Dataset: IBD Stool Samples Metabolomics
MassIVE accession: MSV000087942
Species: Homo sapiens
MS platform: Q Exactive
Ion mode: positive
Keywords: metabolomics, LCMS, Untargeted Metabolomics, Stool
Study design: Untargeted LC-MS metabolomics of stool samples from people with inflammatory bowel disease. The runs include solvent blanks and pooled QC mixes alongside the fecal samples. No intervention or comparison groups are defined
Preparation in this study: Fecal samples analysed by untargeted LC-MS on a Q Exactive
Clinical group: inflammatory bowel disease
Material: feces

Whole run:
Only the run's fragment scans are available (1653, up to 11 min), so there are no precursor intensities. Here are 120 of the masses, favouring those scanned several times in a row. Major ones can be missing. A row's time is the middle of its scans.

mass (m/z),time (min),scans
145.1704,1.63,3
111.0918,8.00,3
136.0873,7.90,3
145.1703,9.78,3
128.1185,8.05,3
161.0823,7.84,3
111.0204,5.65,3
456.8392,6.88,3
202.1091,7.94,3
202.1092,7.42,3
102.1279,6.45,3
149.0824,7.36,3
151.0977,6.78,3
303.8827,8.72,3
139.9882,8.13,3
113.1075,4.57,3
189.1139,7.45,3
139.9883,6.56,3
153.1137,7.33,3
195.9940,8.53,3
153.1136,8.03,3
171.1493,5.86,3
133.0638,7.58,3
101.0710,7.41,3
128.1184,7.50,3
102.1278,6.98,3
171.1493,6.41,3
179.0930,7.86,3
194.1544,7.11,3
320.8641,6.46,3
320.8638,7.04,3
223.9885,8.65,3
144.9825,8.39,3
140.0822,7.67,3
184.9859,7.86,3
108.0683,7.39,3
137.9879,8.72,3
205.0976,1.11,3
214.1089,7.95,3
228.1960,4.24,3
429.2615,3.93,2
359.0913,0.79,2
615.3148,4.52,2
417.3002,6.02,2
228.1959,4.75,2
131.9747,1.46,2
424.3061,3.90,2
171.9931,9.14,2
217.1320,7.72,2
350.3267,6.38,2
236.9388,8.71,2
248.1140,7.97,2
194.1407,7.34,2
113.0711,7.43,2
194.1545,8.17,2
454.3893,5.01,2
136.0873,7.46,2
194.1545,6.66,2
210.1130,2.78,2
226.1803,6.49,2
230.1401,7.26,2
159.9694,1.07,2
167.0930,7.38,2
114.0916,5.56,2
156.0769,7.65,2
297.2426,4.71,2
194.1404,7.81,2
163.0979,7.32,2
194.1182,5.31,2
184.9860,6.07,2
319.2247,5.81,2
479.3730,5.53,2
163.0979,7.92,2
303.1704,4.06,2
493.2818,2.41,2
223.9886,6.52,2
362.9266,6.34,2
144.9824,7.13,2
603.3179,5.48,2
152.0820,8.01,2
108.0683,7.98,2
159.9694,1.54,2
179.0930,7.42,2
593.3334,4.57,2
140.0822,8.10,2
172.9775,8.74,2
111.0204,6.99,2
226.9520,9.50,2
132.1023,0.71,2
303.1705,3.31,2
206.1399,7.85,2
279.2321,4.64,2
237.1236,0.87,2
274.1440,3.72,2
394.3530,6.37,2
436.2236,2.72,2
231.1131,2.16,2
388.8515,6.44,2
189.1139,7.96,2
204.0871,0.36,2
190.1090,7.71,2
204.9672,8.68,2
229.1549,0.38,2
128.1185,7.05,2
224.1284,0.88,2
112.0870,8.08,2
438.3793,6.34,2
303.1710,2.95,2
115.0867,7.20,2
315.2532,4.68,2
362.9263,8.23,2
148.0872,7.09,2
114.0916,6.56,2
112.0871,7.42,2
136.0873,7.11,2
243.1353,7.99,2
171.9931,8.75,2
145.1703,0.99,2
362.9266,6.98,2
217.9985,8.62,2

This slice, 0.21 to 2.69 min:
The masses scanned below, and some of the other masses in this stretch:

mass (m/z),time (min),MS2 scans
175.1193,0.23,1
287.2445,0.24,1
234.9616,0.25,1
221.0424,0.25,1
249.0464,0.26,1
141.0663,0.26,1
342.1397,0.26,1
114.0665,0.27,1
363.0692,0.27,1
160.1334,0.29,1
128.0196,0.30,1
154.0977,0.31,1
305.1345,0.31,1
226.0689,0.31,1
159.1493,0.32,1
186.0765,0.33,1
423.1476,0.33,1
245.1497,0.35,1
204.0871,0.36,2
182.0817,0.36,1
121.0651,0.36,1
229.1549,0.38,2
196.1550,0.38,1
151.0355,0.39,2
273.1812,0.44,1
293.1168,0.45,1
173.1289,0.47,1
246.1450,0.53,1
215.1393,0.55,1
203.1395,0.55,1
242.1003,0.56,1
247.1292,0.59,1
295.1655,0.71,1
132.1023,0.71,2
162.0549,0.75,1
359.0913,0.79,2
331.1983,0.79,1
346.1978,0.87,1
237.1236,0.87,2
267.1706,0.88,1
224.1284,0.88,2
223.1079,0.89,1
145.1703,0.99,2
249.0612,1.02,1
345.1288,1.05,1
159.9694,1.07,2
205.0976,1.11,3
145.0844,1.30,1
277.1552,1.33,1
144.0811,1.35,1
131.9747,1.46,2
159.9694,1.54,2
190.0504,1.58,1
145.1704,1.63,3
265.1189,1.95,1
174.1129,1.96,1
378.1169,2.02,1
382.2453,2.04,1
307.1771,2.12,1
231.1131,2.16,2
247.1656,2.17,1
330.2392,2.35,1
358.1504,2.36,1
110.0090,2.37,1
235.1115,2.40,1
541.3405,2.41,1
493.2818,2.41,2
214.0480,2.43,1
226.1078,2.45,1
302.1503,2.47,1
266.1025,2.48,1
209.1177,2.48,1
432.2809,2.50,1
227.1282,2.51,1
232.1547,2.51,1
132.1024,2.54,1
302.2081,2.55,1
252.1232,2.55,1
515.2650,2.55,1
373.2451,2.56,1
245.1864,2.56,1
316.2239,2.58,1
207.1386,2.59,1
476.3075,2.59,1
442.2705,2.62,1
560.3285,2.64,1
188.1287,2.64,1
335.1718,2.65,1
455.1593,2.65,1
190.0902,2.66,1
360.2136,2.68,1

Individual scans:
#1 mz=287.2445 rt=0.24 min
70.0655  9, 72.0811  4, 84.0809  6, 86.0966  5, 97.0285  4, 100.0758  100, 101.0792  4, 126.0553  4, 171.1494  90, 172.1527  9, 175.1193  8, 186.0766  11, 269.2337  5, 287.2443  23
Likely N1,N12-Diacetylspermine, CC(=O)NCCCNCCCCNCCCNC(C)=O (C14H30N4O2, [M+H]+).
Candidates for C14H30N4O2 [M+H]+, with the chance of each:
- 71% N1,N12-Diacetylspermine, CC(=O)NCCCNCCCCNCCCNC(C)=O
- 29% something else
Assigned peaks:
- 70.0655: C4H8N+
- 84.0809: C5H10N+
- 86.0966: C5H12N+
- 100.0758: C5H10NO+ (piece *CCCNC(C)=O)
- 126.0553: C6H8NO2+
- 171.1494: C9H19N2O+ (piece *CCCCNCCCNC(C)=O)
- 175.1193: C6H15N4O2+
- 269.2337: C14H29N4O+ loss of H2O
- 287.2443: precursor

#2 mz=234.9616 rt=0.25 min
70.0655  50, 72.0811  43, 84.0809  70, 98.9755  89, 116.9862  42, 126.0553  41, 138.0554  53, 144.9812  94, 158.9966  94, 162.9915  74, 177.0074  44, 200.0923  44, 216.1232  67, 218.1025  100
No formula scored well. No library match.

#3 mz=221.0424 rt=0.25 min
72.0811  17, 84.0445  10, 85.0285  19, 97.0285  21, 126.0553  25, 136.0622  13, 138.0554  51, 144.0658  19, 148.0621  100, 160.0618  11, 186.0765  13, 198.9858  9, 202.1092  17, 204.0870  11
Ion formula probably C6H14KO6+. This ion alone may not settle the call.

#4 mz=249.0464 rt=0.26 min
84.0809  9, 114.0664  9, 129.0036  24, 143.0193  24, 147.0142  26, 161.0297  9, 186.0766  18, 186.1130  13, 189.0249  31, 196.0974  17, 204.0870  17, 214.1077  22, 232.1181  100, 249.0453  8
Mass differences fit C2H4O2 to 189.0249. No formula scored well. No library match.

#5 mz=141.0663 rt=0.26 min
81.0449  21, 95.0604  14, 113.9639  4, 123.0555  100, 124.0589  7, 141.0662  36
[M+H]+ of C6H8N2O2; best candidate, uncertain: imidazole propionate, O=C(O)CCc1c[nH]cn1. Likely class: Azoles.
Candidates for C6H8N2O2 [M+H]+, with the chance of each:
- 53% imidazole propionate, O=C(O)CCc1c[nH]cn1
- 5% 2-(1,2-dihydropyrazin-2-yl)acetic acid, O=C(O)CC1C=NC=CN1
- 42% something else
Assigned peaks:
- 81.0449: C4H5N2+ loss of C2H4O2
- 95.0604: C5H7N2+ loss of CH2O2
- 123.0555: C6H7N2O+ loss of H2O
- 141.0662: precursor

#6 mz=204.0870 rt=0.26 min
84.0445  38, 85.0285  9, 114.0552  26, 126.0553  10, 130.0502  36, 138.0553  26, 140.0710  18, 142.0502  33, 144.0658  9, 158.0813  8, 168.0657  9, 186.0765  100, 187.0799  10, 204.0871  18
C8H14NO5+; most likely C8H13NO5 as [M+H]+. No structure assigned.
Assigned peaks:
- 84.0445: C4H6NO+
- 85.0285: C4H5O2+
- 114.0552: C5H8NO2+ loss of C3H6O3
- 126.0553: C6H8NO2+ loss of C2H6O3
- 130.0502: C5H8NO3+ loss of C3H6O2
- 138.0553: C7H8NO2+
- 140.0710: C7H10NO2+ loss of CH2O2 + H2O
- 142.0502: C6H8NO3+ loss of C2H6O2
- 144.0658: C6H10NO3+ loss of C2H4O2
- 158.0813: C7H12NO3+ loss of CH2O2
- 168.0657: C8H10NO3+ loss of 2 H2O
- 186.0765: C8H12NO4+ loss of H2O
- 204.0871: precursor

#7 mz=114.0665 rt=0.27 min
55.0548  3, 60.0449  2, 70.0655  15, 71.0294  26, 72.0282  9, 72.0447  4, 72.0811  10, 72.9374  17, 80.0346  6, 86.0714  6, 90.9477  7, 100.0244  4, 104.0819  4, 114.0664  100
Ion formula probably C4H8N3O+.

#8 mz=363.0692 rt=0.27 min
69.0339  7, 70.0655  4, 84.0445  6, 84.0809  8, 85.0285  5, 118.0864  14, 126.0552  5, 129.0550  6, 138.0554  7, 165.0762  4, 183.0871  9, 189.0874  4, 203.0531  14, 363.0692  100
Fragments with one fitting formula: 165.0762 C6H13O5+, 138.0554 C7H8NO2+, 129.0550 C6H9O3+, 126.0552 C6H8NO2+, 118.0864 C5H12NO2+, 85.0285 C4H5O2+, 84.0809 C5H10N+, 84.0445 C4H6NO+, 70.0655 C4H8N+, 69.0339 C4H5O+. Commonly read as 84.0809 (lysine or pipecolate immonium), 84.0445 (glutamate or glutamine fragment), 70.0655 (proline immonium), though other structures fit. No formula scored well. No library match.

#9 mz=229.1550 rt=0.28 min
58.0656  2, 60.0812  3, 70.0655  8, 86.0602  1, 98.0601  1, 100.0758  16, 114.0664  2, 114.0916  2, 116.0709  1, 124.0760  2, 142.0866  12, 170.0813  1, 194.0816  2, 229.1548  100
[M]+ of C11H21N2O3; best candidate, uncertain: Tmap, CC(C(=O)N1CCCC1C(=O)[O-])[N+](C)(C)C.
Candidates for C11H20N2O3 [M]+, with the chance of each:
- 66% Tmap, CC(C(=O)N1CCCC1C(=O)[O-])[N+](C)(C)C
- 34% something else
Assigned peaks:
- 58.0656: C3H8N+
- 60.0812: C3H10N+
- 70.0655: C4H8N+
- 86.0602: C4H8NO+
- 98.0601: C5H8NO+
- 100.0758: C5H10NO+
- 114.0916: C6H12NO+
- 116.0709: C5H10NO2+
- 124.0760: C7H10NO+
- 142.0866: C7H12NO2+ loss of C4H9NO
- 170.0813: C8H12NO3+ loss of C3H9N
- 229.1548: precursor

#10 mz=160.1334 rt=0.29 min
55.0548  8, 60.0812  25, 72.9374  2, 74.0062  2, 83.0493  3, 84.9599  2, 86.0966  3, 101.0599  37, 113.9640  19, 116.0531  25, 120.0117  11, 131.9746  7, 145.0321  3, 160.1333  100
Composition C8H18NO2+; not identified further. This scan alone may not settle the call.
Assigned peaks:
- 55.0548: C4H7+
- 60.0812: C3H10N+
- 83.0493: C5H7O+
- 86.0966: C5H12N+ loss of C3H6O2
- 101.0599: C5H9O2+ loss of C3H9N
- 160.1333: precursor

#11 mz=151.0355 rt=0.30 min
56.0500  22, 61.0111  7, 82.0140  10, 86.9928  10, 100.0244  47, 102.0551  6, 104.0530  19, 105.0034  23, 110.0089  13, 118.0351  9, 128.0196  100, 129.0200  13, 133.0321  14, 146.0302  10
Probably not a sample metabolite as such: magnesium adduct ion, MgC5H7N2O2+. This scan alone may not settle the call.

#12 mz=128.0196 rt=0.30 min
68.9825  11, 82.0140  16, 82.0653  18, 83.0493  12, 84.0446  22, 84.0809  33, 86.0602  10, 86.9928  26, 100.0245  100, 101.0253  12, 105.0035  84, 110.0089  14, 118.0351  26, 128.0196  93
Probably not a sample metabolite as such: magnesium adduct ion, MgC3H6NO3+.

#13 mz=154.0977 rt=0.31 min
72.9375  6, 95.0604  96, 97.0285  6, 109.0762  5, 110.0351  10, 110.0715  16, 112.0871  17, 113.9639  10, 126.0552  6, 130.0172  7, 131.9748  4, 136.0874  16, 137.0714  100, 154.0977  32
Likely N-Acetylhistamine, CC(=O)NCCc1c[nH]cn1 (C7H11N3O, [M+H]+).
Candidates for C7H11N3O [M+H]+, with the chance of each:
- 88% N-Acetylhistamine, CC(=O)NCCc1c[nH]cn1
- 12% something else
Assigned peaks:
- 95.0604: C5H7N2+ (piece *CCc1c[nH]cn1)
- 109.0762: C6H9N2+ loss of CH3NO
- 110.0351: C4H4N3O+ loss of C3H8
- 110.0715: C5H8N3+ loss of C2H4O
- 112.0871: C5H10N3+ loss of C2H2O
- 136.0874: C7H10N3+ loss of H2O
- 137.0714: C7H9N2O+ loss of NH3
- 154.0977: precursor

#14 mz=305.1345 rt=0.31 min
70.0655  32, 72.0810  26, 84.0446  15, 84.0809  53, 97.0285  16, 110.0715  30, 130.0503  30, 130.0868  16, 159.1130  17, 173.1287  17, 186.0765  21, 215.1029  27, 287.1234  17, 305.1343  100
Ion formula probably C12H21N2O7+.
Assigned peaks:
- 70.0655: C4H8N+
- 72.0810: C4H10N+
- 84.0446: C4H6NO+
- 84.0809: C5H10N+
- 97.0285: C5H5O2+
- 130.0503: C5H8NO3+
- 130.0868: C6H12NO2+
- 159.1130: C7H15N2O2+
- 173.1287: C8H17N2O2+
- 186.0765: C8H12NO4+
- 215.1029: C9H15N2O4+ loss of C3H6O3
- 287.1234: C12H19N2O6+ loss of H2O
- 305.1343: precursor

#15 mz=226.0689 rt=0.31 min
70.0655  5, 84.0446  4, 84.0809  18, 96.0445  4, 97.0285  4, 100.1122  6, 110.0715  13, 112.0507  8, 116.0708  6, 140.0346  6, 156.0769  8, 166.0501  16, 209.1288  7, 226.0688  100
Comes out with scan 6, and together they fit one molecule, C8H13NO5, as [M+H]+ there and [M+Na]+ here. So this ion is probably C8H13NNaO5+.
Assigned peaks:
- 70.0655: C4H8N+
- 84.0446: C4H6NO+
- 84.0809: C5H10N+
- 96.0445: C5H6NO+
- 97.0285: C5H5O2+
- 116.0708: C5H10NO2+
- 140.0346: C6H6NO3+
- 166.0501: C8H8NO3+
- 226.0688: precursor

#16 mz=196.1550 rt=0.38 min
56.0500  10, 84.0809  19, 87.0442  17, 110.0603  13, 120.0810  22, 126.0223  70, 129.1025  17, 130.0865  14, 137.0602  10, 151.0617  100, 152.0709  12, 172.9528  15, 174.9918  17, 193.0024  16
No formula scored well. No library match.

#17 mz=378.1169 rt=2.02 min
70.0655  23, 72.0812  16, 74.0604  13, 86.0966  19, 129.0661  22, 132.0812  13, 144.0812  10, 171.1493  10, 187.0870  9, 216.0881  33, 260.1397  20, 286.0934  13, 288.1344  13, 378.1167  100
Fragments with one fitting formula: 171.1493 C9H19N2O+, 144.0812 C10H10N+, 132.0812 C9H10N+, 129.0661 C5H9N2O2+, 86.0966 C5H12N+, 74.0604 C3H8NO+, 72.0812 C4H10N+, 70.0655 C4H8N+. Commonly read as 86.0966 (leucine or isoleucine immonium), 70.0655 (proline immonium), though other structures fit. No formula scored well. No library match.

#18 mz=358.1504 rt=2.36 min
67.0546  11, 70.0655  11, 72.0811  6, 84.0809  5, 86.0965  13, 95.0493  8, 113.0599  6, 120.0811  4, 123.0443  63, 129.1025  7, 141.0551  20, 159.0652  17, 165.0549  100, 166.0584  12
C16H24NO8+; most likely C16H20O8 as [M+NH4]+. No structure assigned.
Candidates for C16H20O8 [M+NH4]+, with the chance of each:
- 14% O=C(CCc1ccc(O)c(O)c1)OC1CCC(O)(C(=O)O)CC1O
- 86% something else
Assigned peaks:
- 67.0546: C5H7+
- 95.0493: C6H7O+
- 113.0599: C6H9O2+
- 123.0443: C7H7O2+
- 141.0551: C7H9O3+
- 159.0652: C7H11O4+
- 165.0549: C9H9O3+

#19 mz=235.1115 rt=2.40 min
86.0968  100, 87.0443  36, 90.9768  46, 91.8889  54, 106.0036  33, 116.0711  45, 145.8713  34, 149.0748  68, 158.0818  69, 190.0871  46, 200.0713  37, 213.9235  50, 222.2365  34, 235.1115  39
Ion formula probably C9H19N2O3S+. The call may need more than this one scan.

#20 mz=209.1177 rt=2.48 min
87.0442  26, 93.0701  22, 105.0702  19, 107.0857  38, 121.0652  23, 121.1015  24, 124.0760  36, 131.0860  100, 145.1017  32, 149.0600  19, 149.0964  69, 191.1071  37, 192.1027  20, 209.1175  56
Composition C12H17O3+; not identified further.
Assigned peaks:
- 87.0442: C4H7O2+
- 93.0701: C7H9+
- 105.0702: C8H9+
- 107.0857: C8H11+
- 121.0652: C8H9O+ loss of C4H8O2
- 121.1015: C9H13+ loss of C3H4O3
- 131.0860: C10H11+ loss of C2H6O3
- 145.1017: C11H13+ loss of CH2O2 + H2O
- 149.0600: C9H9O2+ loss of C3H8O
- 149.0964: C10H13O+ loss of C2H4O2
- 191.1071: C12H15O2+ loss of H2O
- 209.1175: precursor

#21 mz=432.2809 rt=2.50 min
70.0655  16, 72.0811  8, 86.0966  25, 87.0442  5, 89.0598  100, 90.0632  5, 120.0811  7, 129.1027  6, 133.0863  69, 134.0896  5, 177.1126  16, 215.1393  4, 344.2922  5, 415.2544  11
Composition C18H42NO10+; not identified further. Likely class: Organooxygen compounds.
Assigned peaks:
- 87.0442: C4H7O2+
- 89.0598: C4H9O2+
- 133.0863: C6H13O3+
- 177.1126: C8H17O4+
- 415.2544: C18H39O10+ loss of NH3

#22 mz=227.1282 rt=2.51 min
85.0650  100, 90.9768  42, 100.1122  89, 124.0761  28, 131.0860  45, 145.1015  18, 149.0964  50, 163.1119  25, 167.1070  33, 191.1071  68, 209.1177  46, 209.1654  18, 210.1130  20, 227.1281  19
Likely 12-hydroxyjasmonic acid, O=C(O)CC1CCC(=O)C1CC=CCCO (C12H18O4, [M+H]+).
Candidates for C12H18O4 [M+H]+, with the chance of each:
- 84% 12-hydroxyjasmonic acid, O=C(O)CC1CCC(=O)C1CC=CCCO
- 3% 5-[2-(5-acetyloxolan-2-yl)ethyl]oxolan-2-one, CC(=O)C1CCC(CCC2CCC(=O)O2)O1
- 13% something else
Assigned peaks:
- 85.0650: C5H9O+ (piece *CC=CCCO)
- 131.0860: C10H11+
- 145.1015: C11H13+
- 149.0964: C10H13O+ loss of C2H6O3
- 163.1119: C11H15O+ loss of CH2O2 + H2O
- 167.1070: C10H15O2+ (piece *C1CCC(=O)C1CC=CCCO)
- 191.1071: C12H15O2+ loss of 2 H2O
- 209.1177: C12H17O3+ loss of H2O
- 227.1281: precursor

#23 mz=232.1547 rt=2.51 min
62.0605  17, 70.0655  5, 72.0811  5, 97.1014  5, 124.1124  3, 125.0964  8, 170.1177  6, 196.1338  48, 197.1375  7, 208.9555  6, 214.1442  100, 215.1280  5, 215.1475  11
Composition C11H22NO4+; not identified further.
Assigned peaks:
- 62.0605: C2H8NO+
- 70.0655: C4H8N+
- 72.0811: C4H10N+
- 97.1014: C7H13+
- 125.0964: C8H13O+
- 170.1177: C9H16NO2+ loss of C2H6O2
- 196.1338: C11H18NO2+ loss of 2 H2O
- 214.1442: C11H20NO3+ loss of H2O
- 215.1280: C11H19O4+ loss of NH3

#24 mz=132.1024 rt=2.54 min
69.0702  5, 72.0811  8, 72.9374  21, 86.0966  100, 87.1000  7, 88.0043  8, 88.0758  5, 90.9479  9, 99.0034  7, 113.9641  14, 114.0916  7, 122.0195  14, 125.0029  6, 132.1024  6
C6H14NO2+; most likely C6H13NO2 as [M+H]+. No structure assigned. Likely class: Carboxylic acids and derivatives.
Candidates for C6H13NO2 [M+H]+, with the chance of each:
- 29% Leucine, CC(C)CC(N)C(=O)O
- 12% Isoleucine, CCC(C)C(N)C(=O)O
- 5% Norleucine, CCCCC(N)C(=O)O
- 54% something else
Assigned peaks:
- 69.0702: C5H9+ loss of CH5NO2
- 72.0811: C4H10N+ loss of C2H4O2
- 86.0966: C5H12N+ loss of CH2O2
- 88.0758: C4H10NO+ loss of C2H4O
- 114.0916: C6H12NO+ loss of H2O
- 132.1024: precursor

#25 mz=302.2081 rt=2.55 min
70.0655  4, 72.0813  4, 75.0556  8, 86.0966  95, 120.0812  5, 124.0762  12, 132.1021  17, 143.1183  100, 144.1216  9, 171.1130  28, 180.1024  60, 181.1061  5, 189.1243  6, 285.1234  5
C14H28N3O4+; most likely C14H27N3O4 as [M+H]+. No structure assigned.
Candidates for C14H27N3O4 [M+H]+, with the chance of each:
- 7% Gly-Ile-Ile, CCC(C)C(NC(=O)C(NC(=O)CN)C(C)CC)C(=O)O
- 4% Gly-Leu-Ile, CCC(C)C(NC(=O)C(CC(C)C)NC(=O)CN)C(=O)O
- 3% Gly-Ile-Leu, CCC(C)C(NC(=O)CN)C(=O)NC(CC(C)C)C(=O)O
- 86% something else
Assigned peaks:
- 70.0655: C4H8N+
- 72.0813: C4H10N+
- 75.0556: C2H7N2O+
- 86.0966: C5H12N+
- 120.0812: C8H10N+
- 124.0762: C7H10NO+
- 132.1021: C6H14NO2+
- 143.1183: C7H15N2O+
- 171.1130: C8H15N2O2+
- 189.1243: C8H17N2O3+

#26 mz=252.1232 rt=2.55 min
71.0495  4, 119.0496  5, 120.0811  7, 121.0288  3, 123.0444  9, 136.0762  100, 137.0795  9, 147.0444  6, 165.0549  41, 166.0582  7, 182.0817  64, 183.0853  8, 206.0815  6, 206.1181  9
Level 2: Tyr-C4:0 | C13H17NO4 | [M+H]+ | CCCC(=O)NC(Cc1ccc(O)cc1)C(=O)O.
Assigned peaks:
- 71.0495: C4H7O+ (piece *C(=O)CCC)
- 119.0496: C8H7O+
- 120.0811: C8H10N+ phenylalanine immonium
- 123.0444: C7H7O2+
- 136.0762: C8H10NO+ tyrosine immonium
- 147.0444: C9H7O2+
- 165.0549: C9H9O3+ (piece *C(Cc1ccc(O)cc1)C(=O)O)
- 182.0817: C9H12NO3+ (piece *NC(Cc1ccc(O)cc1)C(=O)O)
- 206.1181: C12H16NO2+ loss of CH2O2

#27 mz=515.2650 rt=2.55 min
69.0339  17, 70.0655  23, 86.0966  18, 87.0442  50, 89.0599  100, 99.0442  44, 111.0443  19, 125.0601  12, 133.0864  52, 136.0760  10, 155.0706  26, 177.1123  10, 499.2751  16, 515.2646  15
Fragments with one fitting formula: 155.0706 C8H11O3+, 136.0760 C8H10NO+, 133.0864 C6H13O3+, 125.0601 C7H9O2+, 111.0443 C6H7O2+, 99.0442 C5H7O2+, 89.0599 C4H9O2+, 87.0442 C4H7O2+, 86.0966 C5H12N+, 70.0655 C4H8N+, 69.0339 C4H5O+. Commonly read as 133.0864 (polyethylene glycol unit), 89.0599 (polyethylene glycol unit), 86.0966 (leucine or isoleucine immonium), though other structures fit. No formula scored well. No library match.

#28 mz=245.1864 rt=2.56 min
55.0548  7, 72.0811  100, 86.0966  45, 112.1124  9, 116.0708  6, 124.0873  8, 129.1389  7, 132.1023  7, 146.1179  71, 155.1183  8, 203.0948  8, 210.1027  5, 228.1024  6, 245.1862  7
C12H25N2O3+; most likely C12H24N2O3 as [M+H]+. No structure assigned.
Assigned peaks:
- 55.0548: C4H7+
- 72.0811: C4H10N+
- 86.0966: C5H12N+
- 112.1124: C7H14N+
- 116.0708: C5H10NO2+
- 129.1389: C7H17N2+
- 132.1023: C6H14NO2+
- 146.1179: C7H16NO2+ loss of C5H9NO
- 155.1183: C8H15N2O+ loss of C4H10O2
- 245.1862: precursor

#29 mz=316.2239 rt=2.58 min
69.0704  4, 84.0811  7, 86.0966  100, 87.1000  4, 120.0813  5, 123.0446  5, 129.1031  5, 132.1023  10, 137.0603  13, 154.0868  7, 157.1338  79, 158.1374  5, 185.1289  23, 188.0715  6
C15H30N3O4+; most likely C15H29N3O4 as [M+H]+. No structure assigned.
Candidates for C15H29N3O4 [M+H]+, with the chance of each:
- 8% Ala-Ile-Ile, CCC(C)C(NC(=O)C(NC(=O)C(C)N)C(C)CC)C(=O)O
- 6% Ala-Ile-Leu, CCC(C)C(NC(=O)C(C)N)C(=O)NC(CC(C)C)C(=O)O
- 5% Ala-Leu-Ile, CCC(C)C(NC(=O)C(CC(C)C)NC(=O)C(C)N)C(=O)O
- 3% Ala-Leu-Leu, CC(C)CC(NC(=O)C(CC(C)C)NC(=O)C(C)N)C(=O)O
- 78% something else
Assigned peaks:
- 69.0704: C5H9+
- 84.0811: C5H10N+
- 86.0966: C5H12N+
- 120.0813: C8H10N+
- 123.0446: C7H7O2+
- 129.1031: C6H13N2O+
- 132.1023: C6H14NO2+
- 137.0603: C8H9O2+
- 154.0868: C8H12NO2+
- 157.1338: C8H17N2O+
- 185.1289: C9H17N2O2+

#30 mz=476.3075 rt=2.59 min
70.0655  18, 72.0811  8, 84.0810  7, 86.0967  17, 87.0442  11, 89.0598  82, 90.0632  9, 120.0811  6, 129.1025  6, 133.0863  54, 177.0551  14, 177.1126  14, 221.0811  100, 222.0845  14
Likely decaethylene glycol, OCCOCCOCCOCCOCCOCCOCCOCCOCCOCCO (C20H42O11, [M+NH4]+).
Candidates for C20H42O11 [M+NH4]+, with the chance of each:
- 86% decaethylene glycol, OCCOCCOCCOCCOCCOCCOCCOCCOCCOCCO
- 14% something else
Assigned peaks:
- 87.0442: C4H7O2+
- 89.0598: C4H9O2+ (piece *CCOCCO)
- 133.0863: C6H13O3+ (piece *CCOCCOCCO)
- 177.0551: C10H9O3+
- 177.1126: C8H17O4+ (piece *CCOCCOCCOCCO)
- 221.0811: C12H13O4+

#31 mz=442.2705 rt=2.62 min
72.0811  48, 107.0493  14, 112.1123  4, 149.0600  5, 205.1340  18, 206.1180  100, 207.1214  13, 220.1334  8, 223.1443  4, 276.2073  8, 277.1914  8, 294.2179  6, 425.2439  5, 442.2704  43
C25H36N3O4+; most likely C25H35N3O4 as [M+H]+. No structure assigned.
Candidates for C25H35N3O4 [M+H]+, with the chance of each:
- 17% NCCCCN(CCCNC(=O)CCc1ccc(O)cc1)C(=O)CCc1ccc(O)cc1 (in silico)
- 3% O=C(CCc1ccc(O)cc1)NCCCCNCCCNC(=O)CCc1ccc(O)cc1 (in silico)
- 80% something else
Assigned peaks:
- 72.0811: C4H10N+
- 107.0493: C7H7O+
- 112.1123: C7H14N+
- 149.0600: C9H9O2+
- 205.1340: C12H17N2O+
- 206.1180: C12H16NO2+
- 220.1334: C13H18NO2+
- 276.2073: C16H26N3O+
- 277.1914: C16H25N2O2+
- 294.2179: C16H28N3O2+
- 425.2439: C25H33N2O4+ loss of NH3
- 442.2704: precursor

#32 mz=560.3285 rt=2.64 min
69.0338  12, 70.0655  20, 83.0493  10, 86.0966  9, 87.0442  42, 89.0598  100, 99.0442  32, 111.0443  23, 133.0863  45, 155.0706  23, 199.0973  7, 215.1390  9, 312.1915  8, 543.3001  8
Composition C24H50NO13+; not identified further.
Assigned peaks:
- 69.0338: C4H5O+
- 83.0493: C5H7O+
- 87.0442: C4H7O2+
- 89.0598: C4H9O2+
- 99.0442: C5H7O2+
- 111.0443: C6H7O2+
- 133.0863: C6H13O3+
- 155.0706: C8H11O3+
- 199.0973: C10H15O4+

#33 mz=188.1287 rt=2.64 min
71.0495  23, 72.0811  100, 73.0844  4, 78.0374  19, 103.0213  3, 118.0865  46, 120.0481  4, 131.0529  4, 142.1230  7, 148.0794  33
C9H18NO3+; most likely C9H17NO3 as [M+H]+. No structure assigned.
Candidates for C9H17NO3 [M+H]+, with the chance of each:
- 6% 2-(butanoylamino)pentanoic acid, CCCC(=O)NC(CCC)C(=O)O
- 6% 3-methyl-2-(2-methylpropanoylamino)butanoic acid, CC(C)C(=O)NC(C(=O)O)C(C)C
- 4% Val-C4:0, CCCC(=O)NC(C(=O)O)C(C)C (in silico)
- 84% something else
Assigned peaks:
- 71.0495: C4H7O+
- 72.0811: C4H10N+
- 118.0865: C5H12NO2+ loss of C4H6O
- 142.1230: C8H16NO+ loss of CH2O2

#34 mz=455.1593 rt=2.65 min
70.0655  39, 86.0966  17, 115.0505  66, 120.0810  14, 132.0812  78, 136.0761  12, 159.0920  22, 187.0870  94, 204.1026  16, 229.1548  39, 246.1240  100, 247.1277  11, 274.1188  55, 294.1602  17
Fragments with one fitting formula: 159.0920 C10H11N2+, 136.0761 C8H10NO+, 132.0812 C9H10N+, 120.0810 C8H10N+, 115.0505 C4H7N2O2+, 86.0966 C5H12N+, 70.0655 C4H8N+. Commonly read as 159.0920 (tryptophan immonium), 86.0966 (leucine or isoleucine immonium), 70.0655 (proline immonium), though other structures fit. Tentative formulas, best first: C19H27N4O7S+, score 0.20. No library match.

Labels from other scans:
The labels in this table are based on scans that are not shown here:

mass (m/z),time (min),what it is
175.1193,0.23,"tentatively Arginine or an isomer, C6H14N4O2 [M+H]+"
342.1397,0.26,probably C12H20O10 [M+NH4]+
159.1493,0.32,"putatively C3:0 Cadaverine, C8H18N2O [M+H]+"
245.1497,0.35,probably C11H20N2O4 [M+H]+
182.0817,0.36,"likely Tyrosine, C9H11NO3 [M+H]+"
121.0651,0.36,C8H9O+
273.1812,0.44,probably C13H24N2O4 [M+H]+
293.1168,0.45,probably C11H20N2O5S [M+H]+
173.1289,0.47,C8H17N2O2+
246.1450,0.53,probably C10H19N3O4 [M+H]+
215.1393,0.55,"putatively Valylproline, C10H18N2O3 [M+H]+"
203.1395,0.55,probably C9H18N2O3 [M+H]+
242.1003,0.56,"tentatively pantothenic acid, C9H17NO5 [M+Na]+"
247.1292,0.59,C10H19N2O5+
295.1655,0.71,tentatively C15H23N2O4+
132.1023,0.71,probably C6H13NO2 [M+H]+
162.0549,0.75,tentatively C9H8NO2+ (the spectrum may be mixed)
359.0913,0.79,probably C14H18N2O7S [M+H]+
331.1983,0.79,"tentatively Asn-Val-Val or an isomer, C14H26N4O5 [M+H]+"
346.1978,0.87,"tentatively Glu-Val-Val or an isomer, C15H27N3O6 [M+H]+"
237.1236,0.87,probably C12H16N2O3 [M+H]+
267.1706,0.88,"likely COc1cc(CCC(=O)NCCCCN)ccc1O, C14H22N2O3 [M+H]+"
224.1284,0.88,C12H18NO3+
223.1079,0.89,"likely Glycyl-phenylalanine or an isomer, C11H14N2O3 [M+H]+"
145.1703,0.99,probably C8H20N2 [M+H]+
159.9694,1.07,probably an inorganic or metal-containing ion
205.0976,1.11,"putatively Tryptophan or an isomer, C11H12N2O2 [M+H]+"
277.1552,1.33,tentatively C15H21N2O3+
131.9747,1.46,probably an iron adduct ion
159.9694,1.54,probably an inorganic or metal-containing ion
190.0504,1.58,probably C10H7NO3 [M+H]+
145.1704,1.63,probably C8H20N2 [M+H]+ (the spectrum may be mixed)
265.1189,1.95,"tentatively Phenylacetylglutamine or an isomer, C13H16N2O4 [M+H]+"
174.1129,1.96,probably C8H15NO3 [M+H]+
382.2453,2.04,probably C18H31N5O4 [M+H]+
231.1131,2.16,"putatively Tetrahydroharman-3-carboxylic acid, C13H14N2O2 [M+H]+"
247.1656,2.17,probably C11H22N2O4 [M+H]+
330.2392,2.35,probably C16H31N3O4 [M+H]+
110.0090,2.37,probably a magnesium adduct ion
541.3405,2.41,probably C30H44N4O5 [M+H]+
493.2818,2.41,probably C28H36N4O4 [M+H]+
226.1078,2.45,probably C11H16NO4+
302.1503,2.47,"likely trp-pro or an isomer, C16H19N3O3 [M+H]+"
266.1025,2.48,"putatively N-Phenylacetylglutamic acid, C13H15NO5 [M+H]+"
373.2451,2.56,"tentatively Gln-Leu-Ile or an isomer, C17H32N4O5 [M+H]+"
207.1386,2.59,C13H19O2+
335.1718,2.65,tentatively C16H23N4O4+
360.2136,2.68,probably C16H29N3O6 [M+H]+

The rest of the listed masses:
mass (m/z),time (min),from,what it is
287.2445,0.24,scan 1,"likely N1,N12-Diacetylspermine, C14H30N4O2 [M+H]+"
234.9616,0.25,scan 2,unlabelled
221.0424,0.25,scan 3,tentatively C6H14KO6+
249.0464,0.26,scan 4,unlabelled
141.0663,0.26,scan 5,"tentatively imidazole propionate, C6H8N2O2 [M+H]+"
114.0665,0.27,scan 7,tentatively C4H8N3O+
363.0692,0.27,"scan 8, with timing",probably [M+K]+ of the molecule that gives 342.1397 (C12H20O10)
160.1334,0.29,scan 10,probably C8H18NO2+
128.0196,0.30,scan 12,probably a magnesium adduct ion
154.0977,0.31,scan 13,"likely N-Acetylhistamine, C7H11N3O [M+H]+"
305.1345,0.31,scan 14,tentatively C12H21N2O7+
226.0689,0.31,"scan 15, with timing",probably [M+Na]+ of the molecule that gives 204.0871 (C8H13NO5)
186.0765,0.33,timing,probably [M+H-H2O]+ of the molecule that gives 204.0871 (C8H13NO5)
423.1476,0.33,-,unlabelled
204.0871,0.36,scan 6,probably C8H13NO5 [M+H]+
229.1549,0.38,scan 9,"tentatively Tmap, C11H21N2O3 [M]+"
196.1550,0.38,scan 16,unlabelled
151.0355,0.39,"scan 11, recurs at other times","probably a magnesium adduct ion (perhaps background, or a peak's tail)"
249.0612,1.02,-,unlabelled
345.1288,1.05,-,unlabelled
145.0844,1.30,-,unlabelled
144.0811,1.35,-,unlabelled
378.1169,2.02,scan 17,unlabelled
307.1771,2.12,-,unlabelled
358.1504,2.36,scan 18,probably C16H20O8 [M+NH4]+
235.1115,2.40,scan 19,tentatively C9H19N2O3S+
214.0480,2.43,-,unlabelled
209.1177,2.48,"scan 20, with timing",probably [M+H-H2O]+ of the molecule that gives 227.1282 (likely 12-hydroxyjasmonic acid)
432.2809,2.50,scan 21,C18H42NO10+
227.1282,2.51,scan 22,"likely 12-hydroxyjasmonic acid, C12H18O4 [M+H]+"
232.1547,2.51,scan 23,C11H22NO4+
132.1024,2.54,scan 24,probably C6H13NO2 [M+H]+
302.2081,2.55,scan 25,probably C14H27N3O4 [M+H]+
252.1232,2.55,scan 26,"putatively Tyr-C4:0, C13H17NO4 [M+H]+"
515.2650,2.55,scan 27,unlabelled
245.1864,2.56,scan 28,probably C12H24N2O3 [M+H]+
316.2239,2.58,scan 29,probably C15H29N3O4 [M+H]+
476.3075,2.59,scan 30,"likely decaethylene glycol, C20H42O11 [M+NH4]+, usually a lab contaminant"
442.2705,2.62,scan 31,probably C25H35N3O4 [M+H]+
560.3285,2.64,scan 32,C24H50NO13+
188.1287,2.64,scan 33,probably C9H17NO3 [M+H]+
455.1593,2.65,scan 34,unlabelled
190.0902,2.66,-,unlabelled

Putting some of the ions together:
- At 0.26 min, 2 masses probably come from one molecule, C12H20O10: 342.1397 [M+NH4]+ and 363.0692 [M+K]+.
- At 0.36 min, 3 masses probably come from one molecule, C8H13NO5: 204.0871 [M+H]+, 226.0689 [M+Na]+ and 186.0765 [M+H-H2O]+.
- At 2.51 min, 2 masses probably come from one molecule, likely 12-hydroxyjasmonic acid (C12H18O4): 227.1282 [M+H]+ and 209.1177 [M+H-H2O]+.